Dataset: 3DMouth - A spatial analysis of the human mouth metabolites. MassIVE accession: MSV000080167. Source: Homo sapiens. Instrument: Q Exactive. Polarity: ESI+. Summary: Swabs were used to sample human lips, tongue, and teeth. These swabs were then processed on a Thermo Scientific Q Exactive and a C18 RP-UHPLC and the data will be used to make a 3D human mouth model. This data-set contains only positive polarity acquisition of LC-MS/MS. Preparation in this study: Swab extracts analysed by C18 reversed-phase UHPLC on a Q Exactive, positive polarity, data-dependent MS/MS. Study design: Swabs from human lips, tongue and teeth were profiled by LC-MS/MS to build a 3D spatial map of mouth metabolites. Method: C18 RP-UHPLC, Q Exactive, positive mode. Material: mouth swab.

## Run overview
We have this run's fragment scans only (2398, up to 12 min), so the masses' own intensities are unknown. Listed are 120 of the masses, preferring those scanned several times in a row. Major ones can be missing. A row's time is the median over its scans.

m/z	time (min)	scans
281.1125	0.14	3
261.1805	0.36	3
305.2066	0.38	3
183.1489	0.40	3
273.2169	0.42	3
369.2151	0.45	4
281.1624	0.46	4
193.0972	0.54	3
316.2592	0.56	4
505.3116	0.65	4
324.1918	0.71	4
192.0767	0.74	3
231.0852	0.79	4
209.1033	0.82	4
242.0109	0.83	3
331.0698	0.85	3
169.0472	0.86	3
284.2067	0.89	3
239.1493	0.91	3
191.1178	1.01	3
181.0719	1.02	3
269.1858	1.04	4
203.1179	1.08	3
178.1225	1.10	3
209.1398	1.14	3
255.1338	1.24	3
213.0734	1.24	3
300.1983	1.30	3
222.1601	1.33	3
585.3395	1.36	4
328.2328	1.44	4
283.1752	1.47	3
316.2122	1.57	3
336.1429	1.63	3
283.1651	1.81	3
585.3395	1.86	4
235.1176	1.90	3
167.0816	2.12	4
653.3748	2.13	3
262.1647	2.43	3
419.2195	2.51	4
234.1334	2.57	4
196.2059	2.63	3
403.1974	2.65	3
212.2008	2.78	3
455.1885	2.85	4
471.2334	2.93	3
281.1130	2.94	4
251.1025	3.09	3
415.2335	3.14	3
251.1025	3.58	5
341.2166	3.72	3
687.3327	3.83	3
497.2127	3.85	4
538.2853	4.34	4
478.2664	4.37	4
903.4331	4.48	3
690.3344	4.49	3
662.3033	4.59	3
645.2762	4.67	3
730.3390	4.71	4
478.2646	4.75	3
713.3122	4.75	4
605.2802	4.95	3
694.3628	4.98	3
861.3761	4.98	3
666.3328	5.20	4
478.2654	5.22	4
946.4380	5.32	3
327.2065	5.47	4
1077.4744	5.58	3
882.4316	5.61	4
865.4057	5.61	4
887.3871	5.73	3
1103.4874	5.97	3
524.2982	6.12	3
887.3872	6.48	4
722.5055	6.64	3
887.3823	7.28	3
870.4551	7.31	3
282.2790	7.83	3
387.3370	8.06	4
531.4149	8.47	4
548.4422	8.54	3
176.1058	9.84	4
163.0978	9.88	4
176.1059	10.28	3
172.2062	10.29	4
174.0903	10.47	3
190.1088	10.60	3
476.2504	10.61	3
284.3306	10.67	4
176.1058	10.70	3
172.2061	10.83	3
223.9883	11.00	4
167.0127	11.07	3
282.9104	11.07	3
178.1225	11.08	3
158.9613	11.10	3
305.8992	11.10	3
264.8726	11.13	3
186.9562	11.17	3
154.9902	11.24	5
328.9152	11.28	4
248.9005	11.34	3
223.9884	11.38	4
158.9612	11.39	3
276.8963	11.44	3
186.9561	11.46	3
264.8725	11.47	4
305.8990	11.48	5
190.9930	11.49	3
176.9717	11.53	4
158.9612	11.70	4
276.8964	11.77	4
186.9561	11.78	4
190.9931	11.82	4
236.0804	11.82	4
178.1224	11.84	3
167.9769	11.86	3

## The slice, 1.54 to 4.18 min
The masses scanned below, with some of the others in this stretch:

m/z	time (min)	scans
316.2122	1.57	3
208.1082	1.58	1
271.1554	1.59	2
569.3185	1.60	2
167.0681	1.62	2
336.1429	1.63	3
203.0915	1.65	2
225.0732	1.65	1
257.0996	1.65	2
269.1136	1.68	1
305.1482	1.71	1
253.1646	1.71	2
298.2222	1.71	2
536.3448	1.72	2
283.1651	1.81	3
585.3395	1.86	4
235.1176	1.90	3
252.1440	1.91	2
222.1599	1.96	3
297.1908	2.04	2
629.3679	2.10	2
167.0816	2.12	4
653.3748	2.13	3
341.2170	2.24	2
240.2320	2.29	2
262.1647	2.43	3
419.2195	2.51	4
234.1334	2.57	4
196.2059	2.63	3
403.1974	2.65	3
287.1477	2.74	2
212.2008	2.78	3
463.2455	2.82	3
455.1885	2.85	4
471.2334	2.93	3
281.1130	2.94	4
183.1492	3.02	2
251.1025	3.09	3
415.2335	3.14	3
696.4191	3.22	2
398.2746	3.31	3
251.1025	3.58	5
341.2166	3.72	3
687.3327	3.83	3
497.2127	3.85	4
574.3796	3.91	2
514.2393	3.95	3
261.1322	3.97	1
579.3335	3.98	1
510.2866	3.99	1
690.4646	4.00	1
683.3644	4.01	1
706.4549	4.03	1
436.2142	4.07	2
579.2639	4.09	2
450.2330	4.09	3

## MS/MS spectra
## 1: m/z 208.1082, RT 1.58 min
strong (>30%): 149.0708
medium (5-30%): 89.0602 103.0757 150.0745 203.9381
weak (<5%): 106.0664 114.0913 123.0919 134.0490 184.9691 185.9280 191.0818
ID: Ion C10H14N3O2+, likely [M+H]+ of C10H13N3O2; structure open.
Fragment ions:
  m/z 103.0757 C5H11O2+
  m/z 149.0708 C8H9N2O+ (loss of C2H5NO)

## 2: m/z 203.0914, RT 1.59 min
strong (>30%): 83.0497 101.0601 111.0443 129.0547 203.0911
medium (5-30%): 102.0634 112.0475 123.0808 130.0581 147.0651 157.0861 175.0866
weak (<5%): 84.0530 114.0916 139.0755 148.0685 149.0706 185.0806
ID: Ion C9H15O5+, likely [M+H]+ of C9H14O5; structure open.
Structure candidates, most likely first:
  6-(2,3-dihydroxypropoxy)-6-oxohexanoic acid, O=C(O)CCCCC(=O)OCC(O)CO as [M+H-H2O]+ (9%)
  6-(oxiran-2-ylmethoxy)-6-oxohexanoic acid, O=C(O)CCCCC(=O)OCC1CO1 as [M+H]+ (3%)
  O=C1CCCCC(=O)OCC(O)CO1 as [M+H]+ (in silico) (3%)
  other (85%)
Fragment ions:
  m/z 83.0497 C5H7O+
  m/z 101.0601 C5H9O2+
  m/z 111.0443 C6H7O2+ (loss of C3H8O3)
  m/z 123.0808 C8H11O+ (loss of CH4O4)
  m/z 129.0547 C6H9O3+ (loss of C3H6O2)
  m/z 147.0651 C6H11O4+ (loss of C3H4O)
  m/z 157.0861 C8H13O3+ (loss of CH2O2)
  m/z 203.0911 precursor

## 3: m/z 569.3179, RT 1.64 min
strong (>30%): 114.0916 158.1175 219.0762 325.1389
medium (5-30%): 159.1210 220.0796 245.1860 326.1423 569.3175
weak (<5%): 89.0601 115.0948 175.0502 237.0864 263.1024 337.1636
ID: Best ion formula, uncertain: C27H45N4O9+.
Fragment ions:
  m/z 114.0916 C6H12NO+
  m/z 158.1175 C8H16NO2+
  m/z 219.0762 C11H11N2O3+
  m/z 245.1860 C12H25N2O3+
  m/z 569.3175 precursor

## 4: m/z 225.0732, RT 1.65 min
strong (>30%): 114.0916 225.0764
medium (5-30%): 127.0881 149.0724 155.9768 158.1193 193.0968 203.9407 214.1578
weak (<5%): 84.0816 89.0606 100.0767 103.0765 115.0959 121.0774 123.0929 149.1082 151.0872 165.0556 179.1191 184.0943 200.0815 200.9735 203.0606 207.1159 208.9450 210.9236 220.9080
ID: Elutes with scan 2, and the two masses fit one molecule, C9H14O5, as [M+H]+ there and [M+Na]+ here. From this scan alone: Fragments with one fitting formula: 89.0606 C4H9O2+. No formula scored well. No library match.

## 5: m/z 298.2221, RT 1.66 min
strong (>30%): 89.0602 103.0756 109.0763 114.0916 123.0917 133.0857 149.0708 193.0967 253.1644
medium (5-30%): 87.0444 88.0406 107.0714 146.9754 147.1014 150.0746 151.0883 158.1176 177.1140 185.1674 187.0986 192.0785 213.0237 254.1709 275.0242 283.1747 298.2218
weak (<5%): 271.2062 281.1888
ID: Best ion formula, uncertain: C13H32NO6+.
Fragment ions:
  m/z 87.0444 C4H7O2+
  m/z 89.0602 C4H9O2+
  m/z 103.0756 C5H11O2+
  m/z 107.0714 C4H11O3+
  m/z 133.0857 C6H13O3+
  m/z 147.1014 C7H15O3+
  m/z 158.1176 C8H16NO2+
  m/z 253.1644 C11H25O6+ (loss of C2H7N)
  m/z 298.2218 precursor

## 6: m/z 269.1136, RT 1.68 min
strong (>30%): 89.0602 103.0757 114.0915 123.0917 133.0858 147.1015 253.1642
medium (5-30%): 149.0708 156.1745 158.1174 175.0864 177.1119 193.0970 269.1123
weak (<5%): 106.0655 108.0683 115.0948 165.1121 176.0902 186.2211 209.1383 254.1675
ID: Fragments with one fitting formula: 89.0602 C4H9O2+. Commonly read as 89.0602 (polyethylene glycol unit), though other structures fit. No formula scored well. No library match.

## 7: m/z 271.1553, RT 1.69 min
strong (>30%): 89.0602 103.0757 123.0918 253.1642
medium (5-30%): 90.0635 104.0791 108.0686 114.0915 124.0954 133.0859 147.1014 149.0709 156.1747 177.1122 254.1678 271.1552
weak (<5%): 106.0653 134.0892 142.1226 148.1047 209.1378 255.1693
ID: Ion C15H19N4O+, likely [M+H]+ of C15H18N4O; structure open.
Structure candidates for C15H18N4O [M+H]+, most likely first:
  1,3-bis(5-amino-2-methylphenyl)urea, Cc1ccc(N)cc1NC(=O)Nc1cc(N)ccc1C (34%)
  1,3-bis(3-amino-4-methylphenyl)urea, Cc1ccc(NC(=O)Nc2ccc(C)c(N)c2)cc1N (12%)
  1,3-bis(3-amino-2-methylphenyl)urea, Cc1c(N)cccc1NC(=O)Nc1cccc(N)c1C (5%)
  other (49%)
Fragment ions:
  m/z 106.0653 C7H8N+
  m/z 114.0915 C6H12NO+
  m/z 123.0918 C7H11N2+
  m/z 149.0709 C8H9N2O+
  m/z 271.1552 precursor

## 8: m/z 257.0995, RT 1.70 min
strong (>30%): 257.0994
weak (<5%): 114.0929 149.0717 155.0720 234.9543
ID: The ion is C10H18NaO6+. Another ion of the same compound would help confirm this.

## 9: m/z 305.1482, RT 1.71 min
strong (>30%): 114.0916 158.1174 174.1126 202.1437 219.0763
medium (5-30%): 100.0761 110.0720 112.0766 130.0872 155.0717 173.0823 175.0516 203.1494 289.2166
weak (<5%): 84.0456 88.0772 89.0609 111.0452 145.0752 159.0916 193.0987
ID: Candidate ion formulas, none certain: C16H21N2O4+, score 0.09. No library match.

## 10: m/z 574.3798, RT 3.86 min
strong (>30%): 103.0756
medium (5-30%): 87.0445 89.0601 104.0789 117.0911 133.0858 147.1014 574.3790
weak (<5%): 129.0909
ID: Tentatively C=CCOCCOCCOCCOCCOCCOCCOCCOCCOCCOCCOCCOC (C26H52O12, [M+NH4]+). Likely class: Organooxygen compounds.
Structure candidates for C26H52O12 [M+NH4]+, most likely first:
  C=CCOCCOCCOCCOCCOCCOCCOCCOCCOCCOCCOCCOC (50%)
  COCCOCCOCCOCCOCCOCCOCCOCCOCCOCCOC1CCCCO1 (6%)
  COCCOCCOCCOCCOCCOCCOCCOCCOCCOCCC(=O)OC(C)(C)C (5%)
  other (39%)
Fragment ions:
  m/z 87.0445 C4H7O2+
  m/z 89.0601 C4H9O2+
  m/z 103.0756 C5H11O2+
  m/z 117.0911 C6H13O2+
  m/z 133.0858 C6H13O3+
  m/z 147.1014 C7H15O3+
  m/z 574.3790 precursor

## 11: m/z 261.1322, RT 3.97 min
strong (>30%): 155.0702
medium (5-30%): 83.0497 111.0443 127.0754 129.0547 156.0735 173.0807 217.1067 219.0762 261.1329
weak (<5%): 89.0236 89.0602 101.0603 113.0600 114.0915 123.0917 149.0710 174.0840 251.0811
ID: Reads as magnesium adduct ion (MgC12H19N3O2+).

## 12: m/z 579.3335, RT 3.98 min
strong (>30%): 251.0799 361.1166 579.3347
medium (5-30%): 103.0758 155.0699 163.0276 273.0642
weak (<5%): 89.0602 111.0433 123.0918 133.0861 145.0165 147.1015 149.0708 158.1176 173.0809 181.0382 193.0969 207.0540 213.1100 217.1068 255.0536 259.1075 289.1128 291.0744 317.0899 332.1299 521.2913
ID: Appears at about the same time as scan 10, and the two masses fit one molecule, C26H52O12, as [M+NH4]+ there and [M+Na]+ here. That would make the ion C26H52NaO12+.

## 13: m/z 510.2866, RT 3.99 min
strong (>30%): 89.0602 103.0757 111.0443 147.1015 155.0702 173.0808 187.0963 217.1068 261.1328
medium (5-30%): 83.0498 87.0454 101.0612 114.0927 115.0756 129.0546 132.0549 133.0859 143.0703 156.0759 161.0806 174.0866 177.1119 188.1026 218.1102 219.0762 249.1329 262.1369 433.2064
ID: Ion C23H44NO11+, likely [M+NH4]+ of C23H40O11; structure open. A better scan would help confirm this.
Fragment ions:
  m/z 83.0498 C5H7O+
  m/z 87.0454 C4H7O2+
  m/z 89.0602 C4H9O2+
  m/z 101.0612 C5H9O2+
  m/z 103.0757 C5H11O2+
  m/z 111.0443 C6H7O2+
  m/z 115.0756 C6H11O2+
  m/z 129.0546 C6H9O3+
  m/z 133.0859 C6H13O3+
  m/z 143.0703 C7H11O3+
  m/z 147.1015 C7H15O3+
  m/z 161.0806 C7H13O4+
  m/z 173.0808 C8H13O4+
  m/z 177.1119 C8H17O4+
  m/z 187.0963 C9H15O4+
  m/z 217.1068 C10H17O5+
  m/z 249.1329 C11H21O6+
  m/z 261.1328 C12H21O6+
  m/z 433.2064 C20H33O10+

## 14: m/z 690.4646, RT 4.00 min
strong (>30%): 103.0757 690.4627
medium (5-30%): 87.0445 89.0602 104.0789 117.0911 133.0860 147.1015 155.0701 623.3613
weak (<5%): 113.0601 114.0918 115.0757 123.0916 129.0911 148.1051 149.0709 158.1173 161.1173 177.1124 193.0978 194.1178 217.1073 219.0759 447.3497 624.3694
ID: Best ion formula, uncertain: C32H68NO14+.
Fragment ions:
  m/z 87.0445 C4H7O2+
  m/z 89.0602 C4H9O2+
  m/z 103.0757 C5H11O2+
  m/z 117.0911 C6H13O2+
  m/z 133.0860 C6H13O3+
  m/z 147.1015 C7H15O3+
  m/z 690.4627 precursor

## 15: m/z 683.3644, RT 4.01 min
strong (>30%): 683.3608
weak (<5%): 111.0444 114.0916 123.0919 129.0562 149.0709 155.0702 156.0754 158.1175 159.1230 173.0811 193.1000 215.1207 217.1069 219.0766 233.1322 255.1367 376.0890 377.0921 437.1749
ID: Ion C30H60KO14+, likely [M+K]+ of C30H60O14; structure open. Another ion of the same compound would help confirm this.
Fragment ions:
  m/z 111.0444 C6H7O2+
  m/z 129.0562 C6H9O3+
  m/z 173.0811 C8H13O4+
  m/z 215.1207 C13H20K+
  m/z 217.1069 C10H17O5+
  m/z 219.0766 C11H16KO2+
  m/z 377.0921 C11H21O14+
  m/z 437.1749 C17H34KO10+
  m/z 683.3608 precursor

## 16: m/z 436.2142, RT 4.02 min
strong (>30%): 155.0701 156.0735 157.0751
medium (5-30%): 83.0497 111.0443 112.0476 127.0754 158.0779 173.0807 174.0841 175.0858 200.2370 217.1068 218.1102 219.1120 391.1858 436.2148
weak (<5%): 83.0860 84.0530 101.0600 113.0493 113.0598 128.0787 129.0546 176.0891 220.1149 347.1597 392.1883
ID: Reads as magnesium adduct ion (MgC16H34N3O9+).

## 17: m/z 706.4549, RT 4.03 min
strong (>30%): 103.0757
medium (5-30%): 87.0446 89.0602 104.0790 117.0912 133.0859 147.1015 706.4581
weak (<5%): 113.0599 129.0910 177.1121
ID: Best ion formula, uncertain: C32H68NO15+.
Fragment ions:
  m/z 87.0446 C4H7O2+
  m/z 89.0602 C4H9O2+
  m/z 103.0757 C5H11O2+
  m/z 117.0912 C6H13O2+
  m/z 133.0859 C6H13O3+
  m/z 147.1015 C7H15O3+
  m/z 706.4581 precursor

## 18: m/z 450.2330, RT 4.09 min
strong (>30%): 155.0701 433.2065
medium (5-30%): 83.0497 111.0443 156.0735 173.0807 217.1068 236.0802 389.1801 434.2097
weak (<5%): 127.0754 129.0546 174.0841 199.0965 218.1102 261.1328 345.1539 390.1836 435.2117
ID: [M+NH4]+ of C20H32O10, probably 1,4,7,14,17,20-hexaoxacyclohexacosane-8,13,21,26-tetrone, O=C1CCCCC(=O)OCCOCCOC(=O)CCCCC(=O)OCCOCCO1.
Structure candidates for C20H32O10 [M+NH4]+, most likely first:
  1,4,7,14,17,20-hexaoxacyclohexacosane-8,13,21,26-tetrone, O=C1CCCCC(=O)OCCOCCOC(=O)CCCCC(=O)OCCOCCO1 (74%)
  other (26%)
Fragment ions:
  m/z 83.0497 C5H7O+
  m/z 111.0443 C6H7O2+
  m/z 173.0807 C8H13O4+
  m/z 217.1068 C10H17O5+
  m/z 389.1801 C18H29O9+ (loss of C2H7NO)
  m/z 433.2065 C20H33O10+ (loss of NH3)

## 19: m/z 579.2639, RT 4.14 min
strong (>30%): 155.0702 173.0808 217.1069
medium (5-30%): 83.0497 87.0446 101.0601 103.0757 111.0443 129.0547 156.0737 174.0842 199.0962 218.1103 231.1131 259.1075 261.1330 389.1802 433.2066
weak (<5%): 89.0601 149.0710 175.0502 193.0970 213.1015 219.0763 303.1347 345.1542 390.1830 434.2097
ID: Ion C26H43O14+, likely [M+H]+ of C26H42O14; structure open.
Structure candidates for C26H42O14 [M+H]+, most likely first:
  O=C(O)CCCCC(=O)OCCOCCOC(=O)CCCCC(=O)OCCOCCOC(=O)CCCCC(=O)O (in silico) (18%)
  other (82%)
Fragment ions:
  m/z 83.0497 C5H7O+
  m/z 87.0446 C4H7O2+
  m/z 89.0601 C4H9O2+
  m/z 101.0601 C5H9O2+
  m/z 103.0757 C5H11O2+
  m/z 111.0443 C6H7O2+
  m/z 129.0547 C6H9O3+
  m/z 173.0808 C8H13O4+
  m/z 199.0962 C10H15O4+
  m/z 217.1069 C10H17O5+
  m/z 261.1330 C12H21O6+
  m/z 345.1542 C16H25O8+
  m/z 389.1802 C18H29O9+
  m/z 433.2066 C20H33O10+

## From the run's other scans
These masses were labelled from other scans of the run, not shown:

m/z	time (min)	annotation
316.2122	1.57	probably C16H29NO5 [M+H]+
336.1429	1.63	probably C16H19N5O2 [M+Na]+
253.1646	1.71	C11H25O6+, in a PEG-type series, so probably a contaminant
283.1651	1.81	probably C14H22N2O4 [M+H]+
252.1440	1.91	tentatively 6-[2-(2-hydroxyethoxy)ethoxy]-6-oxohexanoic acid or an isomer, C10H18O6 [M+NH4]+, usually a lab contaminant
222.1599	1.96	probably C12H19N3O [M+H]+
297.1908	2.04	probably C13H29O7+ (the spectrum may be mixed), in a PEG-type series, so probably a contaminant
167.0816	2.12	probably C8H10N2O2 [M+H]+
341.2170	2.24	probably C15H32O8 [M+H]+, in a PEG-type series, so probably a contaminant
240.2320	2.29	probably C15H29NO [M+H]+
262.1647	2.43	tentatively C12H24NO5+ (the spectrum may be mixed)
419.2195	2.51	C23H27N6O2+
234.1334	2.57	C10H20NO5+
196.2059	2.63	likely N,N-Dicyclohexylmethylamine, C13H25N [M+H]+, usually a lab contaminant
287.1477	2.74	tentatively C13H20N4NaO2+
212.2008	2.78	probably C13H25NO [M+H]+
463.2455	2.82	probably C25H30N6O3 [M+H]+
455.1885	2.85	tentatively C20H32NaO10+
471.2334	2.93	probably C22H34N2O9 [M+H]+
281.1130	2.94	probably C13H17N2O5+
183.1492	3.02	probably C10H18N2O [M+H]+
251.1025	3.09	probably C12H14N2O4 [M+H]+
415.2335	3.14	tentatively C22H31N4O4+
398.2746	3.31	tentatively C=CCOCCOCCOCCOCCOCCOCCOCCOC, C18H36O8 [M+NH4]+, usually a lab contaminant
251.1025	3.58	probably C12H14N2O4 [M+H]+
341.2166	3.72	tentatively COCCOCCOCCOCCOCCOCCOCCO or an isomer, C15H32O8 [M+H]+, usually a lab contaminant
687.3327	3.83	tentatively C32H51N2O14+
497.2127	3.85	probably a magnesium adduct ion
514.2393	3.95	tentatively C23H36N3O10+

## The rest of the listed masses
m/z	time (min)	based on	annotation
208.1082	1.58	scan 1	probably C10H13N3O2 [M+H]+
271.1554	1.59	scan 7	probably C15H18N4O [M+H]+
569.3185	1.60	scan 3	tentatively C27H45N4O9+
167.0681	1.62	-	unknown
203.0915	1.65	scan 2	probably C9H14O5 [M+H]+
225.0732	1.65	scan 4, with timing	probably [M+Na]+ of the molecule that gives 203.0915 (C9H14O5)
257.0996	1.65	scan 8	probably C10H18NaO6+
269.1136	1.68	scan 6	unknown
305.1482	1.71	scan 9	unknown
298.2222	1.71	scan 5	tentatively C13H32NO6+
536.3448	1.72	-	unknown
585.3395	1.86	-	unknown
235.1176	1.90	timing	probably [M+H]+ of the molecule that gives 252.1440 (C10H18O6), usually a lab contaminant
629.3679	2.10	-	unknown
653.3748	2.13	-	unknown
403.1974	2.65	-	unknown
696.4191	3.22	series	probably an ethoxylated polymer, one of a series with steps of C2H4O
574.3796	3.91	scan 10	tentatively C=CCOCCOCCOCCOCCOCCOCCOCCOCCOCCOCCOCCOC, C26H52O12 [M+NH4]+, usually a lab contaminant
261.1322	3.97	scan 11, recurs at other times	probably a magnesium adduct ion (perhaps background, or a peak's tail)
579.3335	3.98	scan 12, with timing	probably [M+Na]+ of the molecule that gives 574.3796 (tentatively C=CCOCCOCCOCCOCCOCCOCCOCCOCCOCCOCCOCCOC), usually a lab contaminant
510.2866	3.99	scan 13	probably C23H40O11 [M+NH4]+
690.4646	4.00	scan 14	tentatively C32H68NO14+, in a PEG-type series, so probably a contaminant
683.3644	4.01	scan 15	probably C30H60O14 [M+K]+, in a PEG-type series, so probably a contaminant
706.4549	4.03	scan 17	tentatively C32H68NO15+, in a PEG-type series, so probably a contaminant
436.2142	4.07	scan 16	probably a magnesium adduct ion
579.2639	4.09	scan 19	probably C26H42O14 [M+H]+
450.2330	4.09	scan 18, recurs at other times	likely 1,4,7,14,17,20-hexaoxacyclohexacosane-8,13,21,26-tetrone, C20H32O10 [M+NH4]+, usually a lab contaminant (perhaps background, or a peak's tail)

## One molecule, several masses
- At 1.65 min, 2 masses probably come from one molecule, C9H14O5: 203.0915 [M+H]+ and 225.0732 [M+Na]+.
- At 1.91 min, 2 masses probably come from one molecule, tentatively 6-[2-(2-hydroxyethoxy)ethoxy]-6-oxohexanoic acid or an isomer (C10H18O6), usually a lab contaminant: 252.1440 [M+NH4]+ and 235.1176 [M+H]+.
- At 3.91 min, 2 masses probably come from one molecule, tentatively C=CCOCCOCCOCCOCCOCCOCCOCCOCCOCCOCCOCCOC (C26H52O12), usually a lab contaminant: 574.3796 [M+NH4]+ and 579.3335 [M+Na]+.